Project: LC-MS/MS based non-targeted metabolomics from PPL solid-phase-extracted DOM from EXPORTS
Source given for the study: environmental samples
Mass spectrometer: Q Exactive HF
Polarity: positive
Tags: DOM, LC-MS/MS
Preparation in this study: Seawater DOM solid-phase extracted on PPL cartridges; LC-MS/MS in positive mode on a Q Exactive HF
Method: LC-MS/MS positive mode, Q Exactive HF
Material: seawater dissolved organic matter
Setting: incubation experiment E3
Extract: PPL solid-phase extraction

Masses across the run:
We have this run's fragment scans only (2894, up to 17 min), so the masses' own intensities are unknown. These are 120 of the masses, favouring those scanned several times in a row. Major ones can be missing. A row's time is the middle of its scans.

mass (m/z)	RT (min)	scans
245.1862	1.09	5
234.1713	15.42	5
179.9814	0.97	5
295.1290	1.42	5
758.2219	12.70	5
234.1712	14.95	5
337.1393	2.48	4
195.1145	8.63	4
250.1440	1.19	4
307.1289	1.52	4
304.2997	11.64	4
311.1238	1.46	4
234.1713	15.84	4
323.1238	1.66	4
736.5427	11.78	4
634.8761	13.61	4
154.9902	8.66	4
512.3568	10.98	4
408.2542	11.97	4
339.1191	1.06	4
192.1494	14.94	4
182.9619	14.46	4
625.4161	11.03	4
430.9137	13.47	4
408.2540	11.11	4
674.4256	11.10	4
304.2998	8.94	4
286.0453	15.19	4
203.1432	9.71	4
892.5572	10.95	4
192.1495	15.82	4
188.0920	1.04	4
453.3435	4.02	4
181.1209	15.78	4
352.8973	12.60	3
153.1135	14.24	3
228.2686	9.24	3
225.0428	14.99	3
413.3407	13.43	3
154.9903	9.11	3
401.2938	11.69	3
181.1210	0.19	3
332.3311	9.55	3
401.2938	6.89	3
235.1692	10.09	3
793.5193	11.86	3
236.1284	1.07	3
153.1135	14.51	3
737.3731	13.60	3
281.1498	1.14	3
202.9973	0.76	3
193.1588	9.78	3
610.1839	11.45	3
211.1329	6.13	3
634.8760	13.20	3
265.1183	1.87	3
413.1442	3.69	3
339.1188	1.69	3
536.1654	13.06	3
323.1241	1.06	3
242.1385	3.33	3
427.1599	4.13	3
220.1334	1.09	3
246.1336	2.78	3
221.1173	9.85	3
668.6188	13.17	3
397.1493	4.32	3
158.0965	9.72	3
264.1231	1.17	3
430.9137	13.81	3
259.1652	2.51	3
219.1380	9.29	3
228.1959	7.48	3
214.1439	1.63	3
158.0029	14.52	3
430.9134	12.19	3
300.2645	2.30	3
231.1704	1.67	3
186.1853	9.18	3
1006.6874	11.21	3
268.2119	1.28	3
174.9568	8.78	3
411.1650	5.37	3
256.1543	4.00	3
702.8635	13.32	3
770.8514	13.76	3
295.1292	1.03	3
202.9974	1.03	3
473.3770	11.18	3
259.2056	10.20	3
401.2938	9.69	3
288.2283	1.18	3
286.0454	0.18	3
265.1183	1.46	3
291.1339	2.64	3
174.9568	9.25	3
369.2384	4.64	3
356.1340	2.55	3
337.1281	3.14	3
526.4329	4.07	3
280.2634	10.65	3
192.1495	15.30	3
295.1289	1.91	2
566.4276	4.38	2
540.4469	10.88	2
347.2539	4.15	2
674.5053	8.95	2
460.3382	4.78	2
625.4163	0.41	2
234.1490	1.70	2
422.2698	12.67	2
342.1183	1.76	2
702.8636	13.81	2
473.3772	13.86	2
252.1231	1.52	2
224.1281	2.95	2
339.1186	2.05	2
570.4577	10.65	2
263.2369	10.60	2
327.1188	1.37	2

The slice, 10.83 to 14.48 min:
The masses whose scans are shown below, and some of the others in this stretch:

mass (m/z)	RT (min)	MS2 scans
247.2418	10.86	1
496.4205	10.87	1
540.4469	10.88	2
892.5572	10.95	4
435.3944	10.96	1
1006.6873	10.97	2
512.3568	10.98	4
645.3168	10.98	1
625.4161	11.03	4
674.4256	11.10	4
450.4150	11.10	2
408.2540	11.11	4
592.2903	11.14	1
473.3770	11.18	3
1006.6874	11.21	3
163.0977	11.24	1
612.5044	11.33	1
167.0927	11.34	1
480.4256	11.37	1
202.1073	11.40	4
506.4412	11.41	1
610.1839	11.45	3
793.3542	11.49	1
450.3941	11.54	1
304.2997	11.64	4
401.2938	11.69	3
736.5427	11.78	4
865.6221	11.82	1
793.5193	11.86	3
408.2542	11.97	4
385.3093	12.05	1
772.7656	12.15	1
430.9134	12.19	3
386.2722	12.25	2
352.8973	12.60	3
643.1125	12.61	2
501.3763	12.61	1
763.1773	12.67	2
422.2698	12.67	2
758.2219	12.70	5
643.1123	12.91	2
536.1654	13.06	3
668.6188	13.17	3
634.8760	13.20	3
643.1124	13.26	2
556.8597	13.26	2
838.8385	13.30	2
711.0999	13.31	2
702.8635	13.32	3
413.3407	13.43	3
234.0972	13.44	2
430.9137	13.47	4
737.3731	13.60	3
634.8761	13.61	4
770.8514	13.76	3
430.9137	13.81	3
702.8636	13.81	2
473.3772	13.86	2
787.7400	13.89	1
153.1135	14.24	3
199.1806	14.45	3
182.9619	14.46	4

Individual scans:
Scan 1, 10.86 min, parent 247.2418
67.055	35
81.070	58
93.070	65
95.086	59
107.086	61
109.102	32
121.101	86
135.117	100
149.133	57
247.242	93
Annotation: Composition C18H31+; not identified further. Confidence 1.00.
Annotated peaks:
- m/z 247.242 C18H31+ (precursor)
- m/z 149.133 C11H17+ loss of C7H14
- m/z 135.117 C10H15+
- m/z 121.101 C9H13+
- m/z 109.102 C8H13+
- m/z 107.086 C8H11+
- m/z 95.086 C7H11+
- m/z 93.070 C7H9+
- m/z 81.070 C6H9+
- m/z 67.055 C5H7+

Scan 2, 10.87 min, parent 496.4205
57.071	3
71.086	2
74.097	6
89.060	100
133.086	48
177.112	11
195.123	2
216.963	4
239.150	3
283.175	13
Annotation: C26H58NO7+; most likely C26H54O7 as [M+NH4]+. No structure assigned. Confidence 0.91. Class: Organooxygen compounds.
Annotated peaks:
- m/z 283.175 C12H27O7+

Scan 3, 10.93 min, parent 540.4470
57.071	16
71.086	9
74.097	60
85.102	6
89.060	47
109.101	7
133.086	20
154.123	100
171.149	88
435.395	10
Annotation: Composition C28H62NO8+; not identified further. Confidence 0.93. Class: Organooxygen compounds.
Annotated peaks:
- m/z 154.123 C9H16NO+
- m/z 109.101 C8H13+
- m/z 85.102 C6H13+
- m/z 71.086 C5H11+
- m/z 57.071 C4H9+

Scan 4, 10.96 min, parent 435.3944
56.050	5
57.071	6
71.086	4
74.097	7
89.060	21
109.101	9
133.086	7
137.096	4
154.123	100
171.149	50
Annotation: Composition C27H51N2O2+; not identified further. Confidence 1.00.
Annotated peaks:
- m/z 171.149 C9H19N2O+
- m/z 154.123 C9H16NO+
- m/z 137.096 C9H13O+
- m/z 109.101 C8H13+
- m/z 74.097 C4H12N+
- m/z 57.071 C4H9+
- m/z 56.050 C3H6N+

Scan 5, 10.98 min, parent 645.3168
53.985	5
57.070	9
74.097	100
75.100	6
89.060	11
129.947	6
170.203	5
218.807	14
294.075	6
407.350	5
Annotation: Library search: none. No formula scored well. By mass alone: 89.060 C4H9O2+, 74.097 C4H12N+, 57.070 C4H9+.

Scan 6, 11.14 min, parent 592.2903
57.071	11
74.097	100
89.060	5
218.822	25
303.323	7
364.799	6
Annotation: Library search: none. Formula candidates: C34H42NO8+, score 0.31. By mass alone: 74.097 C4H12N+.

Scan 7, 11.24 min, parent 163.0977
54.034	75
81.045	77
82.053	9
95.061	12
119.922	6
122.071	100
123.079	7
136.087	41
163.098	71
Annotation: Composition C8H11N4+; not identified further. Confidence 1.00.
Annotated peaks:
- m/z 163.098 C8H11N4+ (precursor)
- m/z 136.087 C7H10N3+ loss of HCN
- m/z 122.071 C6H8N3+ loss of C2H3N
- m/z 95.061 C5H7N2+ loss of C3H4N2
- m/z 81.045 C4H5N2+ loss of C4H6N2
- m/z 54.034 C3H4N+

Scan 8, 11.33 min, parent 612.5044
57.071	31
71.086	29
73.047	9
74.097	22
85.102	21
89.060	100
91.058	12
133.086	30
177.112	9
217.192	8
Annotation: Composition C32H70NO9+; not identified further. Confidence 0.99. Class: Organooxygen compounds.
Annotated peaks:
- m/z 85.102 C6H13+
- m/z 71.086 C5H11+
- m/z 57.071 C4H9+

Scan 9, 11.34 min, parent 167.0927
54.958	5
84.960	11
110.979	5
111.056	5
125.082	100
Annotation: C7H11N4O+; most likely C7H10N4O as [M+H]+. No structure assigned. Confidence 0.92.
Annotated peaks:
- m/z 125.082 C5H9N4+ loss of C2H2O
- m/z 111.056 C5H7N2O+ loss of C2H4N2
Possible structures for C7H10N4O [M+H]+ (probability):
- CC(=O)Nc1nnc(C)c(C)n1 (in silico), p=0.07
- CC(=O)Nc1ncc(C)c(N)n1 (in silico), p=0.06
- something else, p=0.87

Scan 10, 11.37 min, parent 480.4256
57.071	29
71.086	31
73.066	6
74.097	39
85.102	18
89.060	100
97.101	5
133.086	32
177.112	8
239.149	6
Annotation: Composition C26H58NO6+; not identified further. Confidence 0.98. Class: Organooxygen compounds.
Annotated peaks:
- m/z 239.149 C10H23O6+
- m/z 97.101 C7H13+
- m/z 85.102 C6H13+
- m/z 73.066 C4H9O+
- m/z 71.086 C5H11+
- m/z 57.071 C4H9+

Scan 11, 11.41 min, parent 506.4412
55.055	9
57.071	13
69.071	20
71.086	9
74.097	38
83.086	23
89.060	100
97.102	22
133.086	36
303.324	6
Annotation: Composition C28H60NO6+; not identified further. Confidence 1.00. Class: Organooxygen compounds.
Annotated peaks:
- m/z 97.102 C7H13+
- m/z 83.086 C6H11+
- m/z 71.086 C5H11+
- m/z 69.071 C5H9+
- m/z 57.071 C4H9+
- m/z 55.055 C4H7+

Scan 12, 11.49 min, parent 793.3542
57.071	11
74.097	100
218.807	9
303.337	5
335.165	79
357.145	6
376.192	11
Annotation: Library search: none. No formula scored well. By mass alone: 74.097 C4H12N+, 57.071 C4H9+.

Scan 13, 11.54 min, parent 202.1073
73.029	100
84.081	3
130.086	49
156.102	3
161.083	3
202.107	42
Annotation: Composition C9H16NO4+; not identified further. Confidence 0.99. Class: Carboxylic acids and derivatives.
Annotated peaks:
- m/z 202.107 C9H16NO4+ (precursor)
- m/z 130.086 C6H12NO2+ loss of C3H4O2
- m/z 73.029 C3H5O2+

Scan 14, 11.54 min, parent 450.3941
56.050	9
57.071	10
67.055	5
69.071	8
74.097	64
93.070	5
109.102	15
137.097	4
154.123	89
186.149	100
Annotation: Composition C28H52NO3+; not identified further. Confidence 0.93.
Annotated peaks:
- m/z 186.149 C10H20NO2+
- m/z 154.123 C9H16NO+
- m/z 137.097 C9H13O+
- m/z 109.102 C8H13+
- m/z 93.070 C7H9+
- m/z 74.097 C4H12N+
- m/z 69.071 C5H9+
- m/z 67.055 C5H7+
- m/z 57.071 C4H9+
- m/z 56.050 C3H6N+

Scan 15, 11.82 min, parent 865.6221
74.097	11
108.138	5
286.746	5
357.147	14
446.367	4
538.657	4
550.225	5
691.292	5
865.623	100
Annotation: Ion formula probably C44H90NaO14+. This ion alone may not settle the call.

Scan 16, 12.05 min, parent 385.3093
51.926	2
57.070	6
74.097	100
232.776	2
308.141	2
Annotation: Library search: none. No formula scored well. By mass alone: 74.097 C4H12N+, 57.070 C4H9+.

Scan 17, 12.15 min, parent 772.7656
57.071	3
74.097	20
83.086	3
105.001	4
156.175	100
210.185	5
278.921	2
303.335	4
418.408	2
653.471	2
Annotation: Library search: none. No formula scored well. By mass alone: 156.175 C10H22N+, 74.097 C4H12N+.

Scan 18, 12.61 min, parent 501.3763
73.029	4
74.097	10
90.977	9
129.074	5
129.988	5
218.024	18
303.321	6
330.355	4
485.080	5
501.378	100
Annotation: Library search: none. No formula scored well. By mass alone: 74.097 C4H12N+, 73.029 C3H5O2+.

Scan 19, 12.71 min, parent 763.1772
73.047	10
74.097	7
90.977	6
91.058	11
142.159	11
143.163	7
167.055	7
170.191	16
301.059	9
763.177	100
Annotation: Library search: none. No formula scored well. By mass alone: 170.191 C11H24N+, 142.159 C9H20N+, 74.097 C4H12N+.

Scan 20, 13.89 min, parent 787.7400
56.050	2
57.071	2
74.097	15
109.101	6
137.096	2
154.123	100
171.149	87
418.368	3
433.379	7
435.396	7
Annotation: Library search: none. No formula scored well. By mass alone: 171.149 C9H19N2O+, 154.123 C9H16NO+, 109.101 C8H13+, 74.097 C4H12N+.

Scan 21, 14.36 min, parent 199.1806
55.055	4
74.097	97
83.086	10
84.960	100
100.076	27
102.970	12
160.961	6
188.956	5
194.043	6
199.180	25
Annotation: C11H23N2O+; most likely C11H22N2O as [M+H]+. No structure assigned. Confidence 0.95. Class: Organic carbonic acids and derivatives.
Annotated peaks:
- m/z 199.180 C11H23N2O+ (precursor)
- m/z 100.076 C5H10NO+ loss of C6H13N
- m/z 83.086 C6H11+
- m/z 74.097 C4H12N+
Possible structures for C11H22N2O [M+H]+ (probability):
- 3-cyclohexyl-1,1-diethylurea, CCN(CC)C(=O)NC1CCCCC1, p=0.34
- something else, p=0.66

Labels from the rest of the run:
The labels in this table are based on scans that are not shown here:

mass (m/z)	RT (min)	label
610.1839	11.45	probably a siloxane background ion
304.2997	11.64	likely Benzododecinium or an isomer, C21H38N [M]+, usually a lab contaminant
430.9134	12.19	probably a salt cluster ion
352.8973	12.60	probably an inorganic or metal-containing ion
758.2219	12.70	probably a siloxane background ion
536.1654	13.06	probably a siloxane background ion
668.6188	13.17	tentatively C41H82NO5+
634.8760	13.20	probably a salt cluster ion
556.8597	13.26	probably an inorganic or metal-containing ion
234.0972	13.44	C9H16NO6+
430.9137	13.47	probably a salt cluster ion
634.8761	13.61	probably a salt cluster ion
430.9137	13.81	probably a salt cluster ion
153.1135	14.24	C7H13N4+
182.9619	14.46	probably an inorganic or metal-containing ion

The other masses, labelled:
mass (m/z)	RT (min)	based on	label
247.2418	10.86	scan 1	C18H31+
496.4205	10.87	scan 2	probably C26H54O7 [M+NH4]+, in a PEG-type series, so probably a contaminant
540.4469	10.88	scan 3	C28H62NO8+, in a PEG-type series, so probably a contaminant
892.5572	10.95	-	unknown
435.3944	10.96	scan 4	C27H51N2O2+
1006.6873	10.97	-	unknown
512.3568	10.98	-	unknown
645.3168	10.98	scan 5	unknown
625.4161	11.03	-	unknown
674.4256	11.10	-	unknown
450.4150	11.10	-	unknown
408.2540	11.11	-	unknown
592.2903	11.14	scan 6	unknown
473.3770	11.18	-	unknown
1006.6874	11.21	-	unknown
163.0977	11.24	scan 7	C8H11N4+
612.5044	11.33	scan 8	C32H70NO9+
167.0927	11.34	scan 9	probably C7H10N4O [M+H]+
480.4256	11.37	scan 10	C26H58NO6+
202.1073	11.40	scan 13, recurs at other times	C9H16NO4+ (perhaps background, or a peak's tail)
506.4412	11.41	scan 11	C28H60NO6+
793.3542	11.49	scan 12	unknown
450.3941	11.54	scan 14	C28H52NO3+
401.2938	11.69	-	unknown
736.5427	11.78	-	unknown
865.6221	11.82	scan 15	tentatively C44H90NaO14+
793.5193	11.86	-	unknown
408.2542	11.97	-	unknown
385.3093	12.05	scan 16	unknown
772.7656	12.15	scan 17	unknown
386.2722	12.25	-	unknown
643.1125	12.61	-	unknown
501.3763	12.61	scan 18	unknown
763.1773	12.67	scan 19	unknown
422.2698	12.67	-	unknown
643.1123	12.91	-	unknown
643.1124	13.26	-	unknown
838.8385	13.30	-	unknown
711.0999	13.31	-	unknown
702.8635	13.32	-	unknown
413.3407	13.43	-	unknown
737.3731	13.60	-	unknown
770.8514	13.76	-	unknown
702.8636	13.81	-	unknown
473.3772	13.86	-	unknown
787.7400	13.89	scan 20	unknown
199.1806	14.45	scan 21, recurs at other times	probably C11H22N2O [M+H]+ (perhaps background, or a peak's tail)